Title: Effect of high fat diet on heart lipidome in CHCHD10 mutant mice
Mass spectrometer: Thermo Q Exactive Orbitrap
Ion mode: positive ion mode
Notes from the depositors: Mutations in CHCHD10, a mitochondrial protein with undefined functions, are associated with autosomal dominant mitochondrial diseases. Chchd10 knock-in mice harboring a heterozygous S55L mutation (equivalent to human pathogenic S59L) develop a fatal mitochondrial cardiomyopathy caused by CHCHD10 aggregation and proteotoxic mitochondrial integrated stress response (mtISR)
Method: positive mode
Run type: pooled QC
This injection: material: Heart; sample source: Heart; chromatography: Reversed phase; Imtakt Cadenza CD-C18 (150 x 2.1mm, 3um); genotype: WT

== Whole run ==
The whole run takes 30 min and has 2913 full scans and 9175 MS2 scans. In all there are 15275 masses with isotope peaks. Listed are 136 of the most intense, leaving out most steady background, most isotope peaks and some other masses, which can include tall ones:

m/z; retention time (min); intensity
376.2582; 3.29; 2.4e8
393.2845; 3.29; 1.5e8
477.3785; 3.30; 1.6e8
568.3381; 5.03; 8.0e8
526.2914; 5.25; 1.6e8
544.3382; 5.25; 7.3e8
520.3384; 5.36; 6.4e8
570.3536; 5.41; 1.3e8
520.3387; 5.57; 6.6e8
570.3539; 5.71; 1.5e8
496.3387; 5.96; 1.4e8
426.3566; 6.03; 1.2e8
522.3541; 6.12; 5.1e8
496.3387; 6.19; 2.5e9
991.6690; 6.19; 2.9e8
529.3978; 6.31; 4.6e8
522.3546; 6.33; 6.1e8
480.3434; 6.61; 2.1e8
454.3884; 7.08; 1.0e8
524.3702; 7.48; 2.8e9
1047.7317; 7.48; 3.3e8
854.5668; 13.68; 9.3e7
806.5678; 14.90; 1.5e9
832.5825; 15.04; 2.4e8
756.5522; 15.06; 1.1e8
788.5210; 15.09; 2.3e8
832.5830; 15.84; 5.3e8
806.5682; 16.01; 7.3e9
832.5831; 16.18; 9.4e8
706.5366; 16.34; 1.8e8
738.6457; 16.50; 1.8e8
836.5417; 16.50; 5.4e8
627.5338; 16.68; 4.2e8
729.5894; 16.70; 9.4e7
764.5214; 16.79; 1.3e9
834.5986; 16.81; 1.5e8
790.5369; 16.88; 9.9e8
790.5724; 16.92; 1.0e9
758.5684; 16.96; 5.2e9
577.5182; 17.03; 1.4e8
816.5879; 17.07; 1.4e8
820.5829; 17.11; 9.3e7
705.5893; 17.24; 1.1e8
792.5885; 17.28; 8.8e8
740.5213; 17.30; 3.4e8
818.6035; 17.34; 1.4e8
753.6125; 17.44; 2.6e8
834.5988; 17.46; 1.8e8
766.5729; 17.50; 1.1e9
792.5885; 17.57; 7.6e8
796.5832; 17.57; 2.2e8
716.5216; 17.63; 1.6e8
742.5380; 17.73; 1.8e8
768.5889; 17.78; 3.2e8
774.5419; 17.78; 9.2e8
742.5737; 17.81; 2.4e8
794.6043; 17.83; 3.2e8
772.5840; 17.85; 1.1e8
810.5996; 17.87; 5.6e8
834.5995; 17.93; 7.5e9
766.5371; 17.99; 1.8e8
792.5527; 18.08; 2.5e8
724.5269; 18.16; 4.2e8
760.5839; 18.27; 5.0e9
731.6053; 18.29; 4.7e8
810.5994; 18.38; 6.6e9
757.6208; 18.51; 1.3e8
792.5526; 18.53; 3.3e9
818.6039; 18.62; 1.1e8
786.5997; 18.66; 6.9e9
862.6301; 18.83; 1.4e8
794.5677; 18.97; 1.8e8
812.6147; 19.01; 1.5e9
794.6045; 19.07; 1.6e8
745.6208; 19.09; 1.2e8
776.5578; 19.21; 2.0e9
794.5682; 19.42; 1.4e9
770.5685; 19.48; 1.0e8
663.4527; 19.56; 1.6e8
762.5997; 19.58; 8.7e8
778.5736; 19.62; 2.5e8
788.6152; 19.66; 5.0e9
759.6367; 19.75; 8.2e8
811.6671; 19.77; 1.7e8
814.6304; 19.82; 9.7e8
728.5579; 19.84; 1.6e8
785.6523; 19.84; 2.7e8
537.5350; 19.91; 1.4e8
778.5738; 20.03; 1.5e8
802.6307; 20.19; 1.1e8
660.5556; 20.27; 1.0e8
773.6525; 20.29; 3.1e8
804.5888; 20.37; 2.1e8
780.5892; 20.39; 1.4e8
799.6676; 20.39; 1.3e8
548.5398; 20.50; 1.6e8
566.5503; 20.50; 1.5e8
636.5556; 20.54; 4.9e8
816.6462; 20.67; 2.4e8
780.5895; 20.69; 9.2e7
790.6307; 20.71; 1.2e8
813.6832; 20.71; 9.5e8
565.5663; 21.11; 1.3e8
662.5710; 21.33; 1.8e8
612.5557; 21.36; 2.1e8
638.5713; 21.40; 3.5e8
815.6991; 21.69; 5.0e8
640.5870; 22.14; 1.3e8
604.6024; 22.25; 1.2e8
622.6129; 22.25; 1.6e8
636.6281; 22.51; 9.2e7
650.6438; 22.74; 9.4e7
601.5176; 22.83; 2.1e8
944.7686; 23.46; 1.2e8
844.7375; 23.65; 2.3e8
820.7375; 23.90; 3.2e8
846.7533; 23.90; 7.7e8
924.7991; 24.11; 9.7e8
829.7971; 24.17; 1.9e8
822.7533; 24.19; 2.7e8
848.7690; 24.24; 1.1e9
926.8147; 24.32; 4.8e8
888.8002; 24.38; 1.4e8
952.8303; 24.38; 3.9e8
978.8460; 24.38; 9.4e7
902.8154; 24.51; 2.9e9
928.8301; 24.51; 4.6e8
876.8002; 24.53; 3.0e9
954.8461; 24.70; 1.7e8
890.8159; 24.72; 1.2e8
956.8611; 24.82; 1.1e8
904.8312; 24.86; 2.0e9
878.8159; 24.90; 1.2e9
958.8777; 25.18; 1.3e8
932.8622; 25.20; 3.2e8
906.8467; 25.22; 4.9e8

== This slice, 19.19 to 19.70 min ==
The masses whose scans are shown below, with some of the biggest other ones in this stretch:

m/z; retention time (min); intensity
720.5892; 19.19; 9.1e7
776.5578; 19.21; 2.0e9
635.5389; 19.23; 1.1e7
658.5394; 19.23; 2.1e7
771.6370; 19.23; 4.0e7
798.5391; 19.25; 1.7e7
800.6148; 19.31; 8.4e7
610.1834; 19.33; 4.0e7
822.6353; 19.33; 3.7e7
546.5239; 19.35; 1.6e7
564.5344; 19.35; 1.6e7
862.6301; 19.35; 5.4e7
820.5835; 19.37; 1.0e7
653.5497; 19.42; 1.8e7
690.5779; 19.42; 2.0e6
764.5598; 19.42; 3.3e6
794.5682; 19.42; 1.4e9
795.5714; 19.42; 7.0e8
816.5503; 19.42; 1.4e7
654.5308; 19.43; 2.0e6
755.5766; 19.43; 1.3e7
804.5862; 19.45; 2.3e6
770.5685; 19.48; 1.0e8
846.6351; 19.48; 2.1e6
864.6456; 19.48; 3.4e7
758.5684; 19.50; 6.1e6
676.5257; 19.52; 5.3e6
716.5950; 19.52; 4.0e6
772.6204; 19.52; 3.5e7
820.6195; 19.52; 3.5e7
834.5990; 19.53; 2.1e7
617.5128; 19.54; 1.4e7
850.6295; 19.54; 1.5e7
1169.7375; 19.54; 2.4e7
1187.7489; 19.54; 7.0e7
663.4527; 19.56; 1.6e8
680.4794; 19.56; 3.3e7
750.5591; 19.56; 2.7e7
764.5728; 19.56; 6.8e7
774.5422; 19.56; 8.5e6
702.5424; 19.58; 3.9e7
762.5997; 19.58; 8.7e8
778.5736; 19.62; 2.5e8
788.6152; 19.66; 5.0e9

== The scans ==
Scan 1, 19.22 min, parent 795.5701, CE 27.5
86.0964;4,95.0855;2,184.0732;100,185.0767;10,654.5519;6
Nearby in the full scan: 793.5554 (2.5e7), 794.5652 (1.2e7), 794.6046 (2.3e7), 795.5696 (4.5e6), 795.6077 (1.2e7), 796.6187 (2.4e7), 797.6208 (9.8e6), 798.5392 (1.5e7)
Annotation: Ion formula probably C45H81NO8P+. What was isolated is the M+1 isotope of that ion. The spectrum may be mixed.

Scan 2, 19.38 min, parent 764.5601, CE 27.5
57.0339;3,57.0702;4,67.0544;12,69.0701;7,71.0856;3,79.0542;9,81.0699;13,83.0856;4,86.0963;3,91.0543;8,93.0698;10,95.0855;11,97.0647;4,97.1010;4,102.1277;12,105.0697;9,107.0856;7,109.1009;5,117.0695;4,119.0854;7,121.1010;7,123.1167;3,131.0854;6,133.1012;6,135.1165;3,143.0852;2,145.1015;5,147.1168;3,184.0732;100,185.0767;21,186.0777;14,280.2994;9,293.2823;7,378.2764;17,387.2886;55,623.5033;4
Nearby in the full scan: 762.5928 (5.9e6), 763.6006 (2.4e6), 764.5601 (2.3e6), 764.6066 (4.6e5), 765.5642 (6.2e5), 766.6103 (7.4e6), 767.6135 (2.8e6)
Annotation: ether phosphatidylcholine; PC O-36:6; C44H78NO7P; [M+H]+.
Annotated peaks:
623.5033 C41H67O4+
387.2886 C25H39O3+
378.2764 C19H41NO4P+
293.2823 C20H37O+
280.2994 C19H38N+
145.1015 C11H13+
133.1012 C10H13+
131.0854 C10H11+
121.1010 C9H13+
119.0854 C9H11+
117.0695 C9H9+
109.1009 C8H13+
107.0856 C8H11+
105.0697 C8H9+
102.1277 C6H16N+
97.1010 C7H13+
97.0647 C6H9O+
95.0855 C7H11+
93.0698 C7H9+
91.0543 C7H7+
83.0856 C6H11+
81.0699 C6H9+
79.0542 C6H7+
69.0701 C5H9+
67.0544 C5H7+

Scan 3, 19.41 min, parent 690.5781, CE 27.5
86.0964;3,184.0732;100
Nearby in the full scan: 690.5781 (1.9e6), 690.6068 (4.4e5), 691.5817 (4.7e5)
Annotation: Ion formula probably C39H81NO6P+. Class: Glycerophospholipids.

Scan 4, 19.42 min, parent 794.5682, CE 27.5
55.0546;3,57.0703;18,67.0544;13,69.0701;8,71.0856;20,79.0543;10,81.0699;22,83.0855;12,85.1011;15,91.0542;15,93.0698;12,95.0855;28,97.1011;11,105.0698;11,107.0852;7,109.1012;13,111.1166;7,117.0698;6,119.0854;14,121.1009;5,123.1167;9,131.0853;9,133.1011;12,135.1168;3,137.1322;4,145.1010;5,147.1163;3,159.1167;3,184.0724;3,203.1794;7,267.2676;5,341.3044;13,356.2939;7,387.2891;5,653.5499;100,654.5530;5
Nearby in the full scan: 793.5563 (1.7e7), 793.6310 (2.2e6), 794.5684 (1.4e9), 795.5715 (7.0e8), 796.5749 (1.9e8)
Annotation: Fragments are those of a phosphatidylethanolamine. Mass fits PE 40:5, C45H80NO8P, as [M+H]+. Sum composition; the individual chains are not resolved.
Annotated peaks:
653.5499 C43H73O4+
387.2891 C25H39O3+
356.2939 C24H38NO+
341.3044 C21H41O3+
267.2676 C18H35O+
203.1794 C15H23+
145.1010 C11H13+
137.1322 C10H17+
133.1011 C10H13+
131.0853 C10H11+
123.1167 C9H15+
121.1009 C9H13+
119.0854 C9H11+
117.0698 C9H9+
111.1166 C8H15+
109.1012 C8H13+
107.0852 C8H11+
105.0698 C8H9+
97.1011 C7H13+
95.0855 C7H11+
93.0698 C7H9+
91.0542 C7H7+
85.1011 C6H13+
83.0855 C6H11+
81.0699 C6H9+
79.0543 C6H7+
71.0856 C5H11+
69.0701 C5H9+
67.0544 C5H7+
57.0703 C4H9+

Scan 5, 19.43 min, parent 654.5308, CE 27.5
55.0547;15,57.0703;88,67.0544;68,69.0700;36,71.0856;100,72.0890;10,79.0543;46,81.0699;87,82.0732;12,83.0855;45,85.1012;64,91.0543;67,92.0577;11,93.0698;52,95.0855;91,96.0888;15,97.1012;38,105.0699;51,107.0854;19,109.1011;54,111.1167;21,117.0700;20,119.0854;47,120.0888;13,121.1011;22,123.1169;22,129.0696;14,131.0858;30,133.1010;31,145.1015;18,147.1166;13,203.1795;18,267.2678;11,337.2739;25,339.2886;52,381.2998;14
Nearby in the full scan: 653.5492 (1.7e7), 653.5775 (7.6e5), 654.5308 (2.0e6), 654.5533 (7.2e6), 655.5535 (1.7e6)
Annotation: Ranked ion formulas (unconfirmed): C38H72NO7+ 0.60. Under C38H72NO7+: assigned product ions: 381.2998 C23H41O4+, 339.2886 C21H39O3+, 337.2739 C21H37O3+, 267.2678 C18H35O+, 203.1795 C15H23+, 147.1166 C11H15+, 145.1015 C11H13+, 133.1010 C10H13+, 131.0858 C10H11+, 129.0696 C10H9+, 123.1169 C9H15+, 121.1011 C9H13+, 119.0854 C9H11+, 117.0700 C9H9+, 111.1167 C8H15+, 109.1011 C8H13+, 107.0854 C8H11+, 105.0699 C8H9+, 97.1012 C7H13+, 95.0855 C7H11+, 93.0698 C7H9+, 91.0543 C7H7+, 85.1012 C6H13+, 83.0855 C6H11+, 81.0699 C6H9+, 79.0543 C6H7+, 71.0856 C5H11+, 69.0700 C5H9+, 67.0544 C5H7+, 57.0703 C4H9+, 55.0547 C4H7+. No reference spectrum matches. The spectrum may be mixed.

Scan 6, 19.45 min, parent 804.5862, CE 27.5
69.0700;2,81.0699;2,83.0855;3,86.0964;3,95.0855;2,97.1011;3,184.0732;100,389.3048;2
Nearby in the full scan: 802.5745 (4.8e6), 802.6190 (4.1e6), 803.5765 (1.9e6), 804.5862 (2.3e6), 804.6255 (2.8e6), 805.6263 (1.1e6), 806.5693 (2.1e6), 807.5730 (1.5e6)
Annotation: Ion formula probably C47H83NO7P+. The spectrum may be mixed.

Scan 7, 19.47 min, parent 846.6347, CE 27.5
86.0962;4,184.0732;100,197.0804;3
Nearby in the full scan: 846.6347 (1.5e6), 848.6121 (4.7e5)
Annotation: C50H89NO7P+; most likely C50H88NO7P as [M+H]+. No structure assigned. Class: Glycerophospholipids.
Annotated peaks:
86.0962 C5H12N+

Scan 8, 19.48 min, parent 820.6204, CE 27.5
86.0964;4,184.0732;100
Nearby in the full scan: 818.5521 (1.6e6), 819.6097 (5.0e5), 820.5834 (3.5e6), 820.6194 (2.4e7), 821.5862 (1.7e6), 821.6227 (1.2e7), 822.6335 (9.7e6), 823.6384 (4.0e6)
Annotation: [M+H]+ of PC O-40:6, C48H86NO7P (rule-based lipid annotation).
Annotated peaks:
86.0964 C5H12N+

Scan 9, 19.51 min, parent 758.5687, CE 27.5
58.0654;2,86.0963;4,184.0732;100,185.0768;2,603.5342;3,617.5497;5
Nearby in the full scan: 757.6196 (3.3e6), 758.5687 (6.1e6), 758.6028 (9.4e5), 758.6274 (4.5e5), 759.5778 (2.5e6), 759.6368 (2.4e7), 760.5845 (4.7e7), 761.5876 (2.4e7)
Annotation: Ion formula C42H81NO8P+; adduct and structure open.
Annotated peaks:
617.5497 C40H73O4+

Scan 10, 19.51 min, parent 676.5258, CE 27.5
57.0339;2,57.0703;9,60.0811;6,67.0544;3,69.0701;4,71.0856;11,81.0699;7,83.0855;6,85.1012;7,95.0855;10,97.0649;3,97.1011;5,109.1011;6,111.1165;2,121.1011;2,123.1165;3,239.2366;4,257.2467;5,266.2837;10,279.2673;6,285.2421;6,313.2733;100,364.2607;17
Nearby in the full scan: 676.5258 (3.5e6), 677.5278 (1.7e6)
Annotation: C37H75NO7P+; most likely C37H74NO7P as [M+H]+. No structure assigned. Class: Glycerophospholipids.
Annotated peaks:
364.2607 C18H39NO4P+
313.2733 C19H37O3+
285.2421 C17H33O3+
279.2673 C19H35O+
266.2837 C18H36N+
257.2467 C16H33O2+
239.2366 C16H31O+
109.1011 C8H13+
97.1011 C7H13+
95.0855 C7H11+
85.1012 C6H13+
83.0855 C6H11+
81.0699 C6H9+
71.0856 C5H11+
69.0701 C5H9+
60.0811 C3H10N+
57.0703 C4H9+

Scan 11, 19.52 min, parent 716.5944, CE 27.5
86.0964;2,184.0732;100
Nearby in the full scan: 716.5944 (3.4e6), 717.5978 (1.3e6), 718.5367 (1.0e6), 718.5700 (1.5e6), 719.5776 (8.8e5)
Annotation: Ion formula C41H83NO6P+; adduct and structure open.

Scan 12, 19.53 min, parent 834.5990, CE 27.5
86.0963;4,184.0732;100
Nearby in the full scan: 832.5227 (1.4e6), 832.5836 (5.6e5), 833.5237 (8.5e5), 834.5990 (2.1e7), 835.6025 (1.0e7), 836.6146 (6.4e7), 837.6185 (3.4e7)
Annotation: C48H85NO8P+; most likely C48H84NO8P as [M+H]+. No structure assigned. Class: Glycerophospholipids.
Annotated peaks:
86.0963 C5H12N+

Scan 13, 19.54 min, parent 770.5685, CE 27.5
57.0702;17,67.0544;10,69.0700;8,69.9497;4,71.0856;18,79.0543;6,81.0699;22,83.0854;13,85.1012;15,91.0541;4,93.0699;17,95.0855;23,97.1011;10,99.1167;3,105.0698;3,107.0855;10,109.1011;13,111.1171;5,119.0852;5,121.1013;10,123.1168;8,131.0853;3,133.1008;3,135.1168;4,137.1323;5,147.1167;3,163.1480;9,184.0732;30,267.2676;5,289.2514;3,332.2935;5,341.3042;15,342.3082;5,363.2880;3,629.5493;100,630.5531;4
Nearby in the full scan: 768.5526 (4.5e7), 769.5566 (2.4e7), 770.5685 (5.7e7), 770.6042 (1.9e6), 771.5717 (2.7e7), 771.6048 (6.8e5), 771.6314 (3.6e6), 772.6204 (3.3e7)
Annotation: Ion formula C43H81NO8P+; adduct and structure open. Class: Glycerophospholipids.
Annotated peaks:
629.5493 C41H73O4+
341.3042 C21H41O3+
332.2935 C22H38NO+
267.2676 C18H35O+
163.1480 C12H19+
137.1323 C10H17+
135.1168 C10H15+
123.1168 C9H15+
121.1013 C9H13+
119.0852 C9H11+
111.1171 C8H15+
109.1011 C8H13+
107.0855 C8H11+
97.1011 C7H13+
95.0855 C7H11+
93.0699 C7H9+
85.1012 C6H13+
83.0854 C6H11+
81.0699 C6H9+
79.0543 C6H7+
71.0856 C5H11+
69.0700 C5H9+
67.0544 C5H7+
57.0702 C4H9+

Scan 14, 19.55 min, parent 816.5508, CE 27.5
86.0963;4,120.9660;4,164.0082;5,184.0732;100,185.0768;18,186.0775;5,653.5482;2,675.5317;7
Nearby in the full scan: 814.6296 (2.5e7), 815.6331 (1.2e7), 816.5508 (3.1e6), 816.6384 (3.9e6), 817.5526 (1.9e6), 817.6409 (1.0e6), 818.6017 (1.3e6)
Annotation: Elutes with scan 4, and the two masses fit one molecule, C45H80NO8P, as [M+H]+ there and [M+Na]+ here. The ion is then C45H80NNaO8P+.
Annotated peaks:
675.5317 C43H72NaO4+
164.0082 C2H8NNaO4P+
86.0963 C5H12N+

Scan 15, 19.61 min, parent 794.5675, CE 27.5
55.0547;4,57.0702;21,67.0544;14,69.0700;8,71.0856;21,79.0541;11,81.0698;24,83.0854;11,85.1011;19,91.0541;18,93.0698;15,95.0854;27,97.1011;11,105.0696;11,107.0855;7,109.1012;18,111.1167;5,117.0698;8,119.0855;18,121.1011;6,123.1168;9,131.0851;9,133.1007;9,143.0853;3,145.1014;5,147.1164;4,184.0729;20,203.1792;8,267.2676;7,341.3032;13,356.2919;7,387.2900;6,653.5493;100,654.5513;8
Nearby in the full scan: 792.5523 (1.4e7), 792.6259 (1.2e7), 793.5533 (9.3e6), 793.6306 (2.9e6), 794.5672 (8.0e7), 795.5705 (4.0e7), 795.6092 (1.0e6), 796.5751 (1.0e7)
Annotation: Ion formula C45H81NO8P+; adduct and structure open.
Annotated peaks:
653.5493 C43H73O4+
387.2900 C25H39O3+
267.2676 C18H35O+
203.1792 C15H23+
145.1014 C11H13+
133.1007 C10H13+
131.0851 C10H11+
123.1168 C9H15+
121.1011 C9H13+
119.0855 C9H11+
117.0698 C9H9+
111.1167 C8H15+
109.1012 C8H13+
107.0855 C8H11+
105.0696 C8H9+
97.1011 C7H13+
95.0854 C7H11+
93.0698 C7H9+
91.0541 C7H7+
85.1011 C6H13+
83.0854 C6H11+
81.0698 C6H9+
79.0541 C6H7+
71.0856 C5H11+
69.0700 C5H9+
67.0544 C5H7+
57.0702 C4H9+
55.0547 C4H7+

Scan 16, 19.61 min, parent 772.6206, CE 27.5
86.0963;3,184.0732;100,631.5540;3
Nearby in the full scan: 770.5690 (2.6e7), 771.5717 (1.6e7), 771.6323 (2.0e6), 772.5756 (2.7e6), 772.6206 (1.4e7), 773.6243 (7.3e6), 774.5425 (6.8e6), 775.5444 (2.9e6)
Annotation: [M+H]+ of PC O-36:2, C44H86NO7P (rule-based lipid annotation). Only the total of carbons and double bonds is known.

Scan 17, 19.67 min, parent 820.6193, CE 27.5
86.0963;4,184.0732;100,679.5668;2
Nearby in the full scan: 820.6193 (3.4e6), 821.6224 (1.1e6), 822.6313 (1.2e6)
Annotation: ether phosphatidylcholine; PC O-40:6; C48H86NO7P; [M+H]+.
Annotated peaks:
86.0963 C5H12N+

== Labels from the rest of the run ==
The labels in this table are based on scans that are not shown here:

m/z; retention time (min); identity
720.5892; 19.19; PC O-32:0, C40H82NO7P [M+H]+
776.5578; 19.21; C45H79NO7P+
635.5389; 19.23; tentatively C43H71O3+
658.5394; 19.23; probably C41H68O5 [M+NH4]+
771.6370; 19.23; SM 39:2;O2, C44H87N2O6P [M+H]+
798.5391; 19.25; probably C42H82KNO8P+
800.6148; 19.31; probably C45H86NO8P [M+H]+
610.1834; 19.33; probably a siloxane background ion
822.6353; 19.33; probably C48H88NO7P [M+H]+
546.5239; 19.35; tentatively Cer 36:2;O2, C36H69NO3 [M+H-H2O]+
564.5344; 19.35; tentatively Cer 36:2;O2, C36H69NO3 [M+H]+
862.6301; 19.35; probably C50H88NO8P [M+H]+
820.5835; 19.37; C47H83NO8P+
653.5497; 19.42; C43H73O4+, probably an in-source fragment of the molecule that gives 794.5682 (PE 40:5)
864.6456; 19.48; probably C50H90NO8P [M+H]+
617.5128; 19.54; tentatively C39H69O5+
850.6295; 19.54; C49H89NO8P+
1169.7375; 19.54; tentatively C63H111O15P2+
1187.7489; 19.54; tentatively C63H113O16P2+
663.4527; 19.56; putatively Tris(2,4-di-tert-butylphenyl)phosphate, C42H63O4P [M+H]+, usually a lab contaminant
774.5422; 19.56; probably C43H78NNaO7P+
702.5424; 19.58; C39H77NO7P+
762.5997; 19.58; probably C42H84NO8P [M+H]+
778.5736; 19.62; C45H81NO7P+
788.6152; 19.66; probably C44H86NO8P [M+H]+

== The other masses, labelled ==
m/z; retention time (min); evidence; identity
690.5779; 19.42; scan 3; tentatively C39H81NO6P+
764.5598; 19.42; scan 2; PC O-36:6, C44H78NO7P [M+H]+
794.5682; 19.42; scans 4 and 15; PE 40:5, C45H80NO8P [M+H]+
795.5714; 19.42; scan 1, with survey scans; probably an isotope peak of 794.5682
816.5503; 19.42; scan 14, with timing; probably [M+Na]+ of the molecule that gives 794.5682 (PE 40:5)
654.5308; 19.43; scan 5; no label
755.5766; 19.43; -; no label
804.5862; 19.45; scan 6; tentatively C47H83NO7P+ (the spectrum may be mixed)
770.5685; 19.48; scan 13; C43H81NO8P+
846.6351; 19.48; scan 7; probably C50H88NO7P [M+H]+
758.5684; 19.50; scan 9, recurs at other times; C42H81NO8P+ (perhaps background, or a peak's tail)
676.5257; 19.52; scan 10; probably C37H74NO7P [M+H]+
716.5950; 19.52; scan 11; C41H83NO6P+
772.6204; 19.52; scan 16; PC O-36:2, C44H86NO7P [M+H]+
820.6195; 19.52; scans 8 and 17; PC O-40:6, C48H86NO7P [M+H]+
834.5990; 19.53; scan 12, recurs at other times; probably C48H84NO8P [M+H]+ (perhaps background, or a peak's tail)
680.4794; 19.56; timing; probably [M+NH4]+ of the molecule that gives 663.4527 (putatively Tris(2,4-di-tert-butylphenyl)phosphate), usually a lab contaminant
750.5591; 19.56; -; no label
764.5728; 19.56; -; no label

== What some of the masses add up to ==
- At 19.42 min, 3 masses probably come from one molecule, PE 40:5 (C45H80NO8P): 794.5682 [M+H]+, 816.5503 [M+Na]+ and 653.5497 fragment.
- At 19.56 min, 2 masses probably come from one molecule, putatively Tris(2,4-di-tert-butylphenyl)phosphate (C42H63O4P), usually a lab contaminant: 663.4527 [M+H]+ and 680.4794 [M+NH4]+.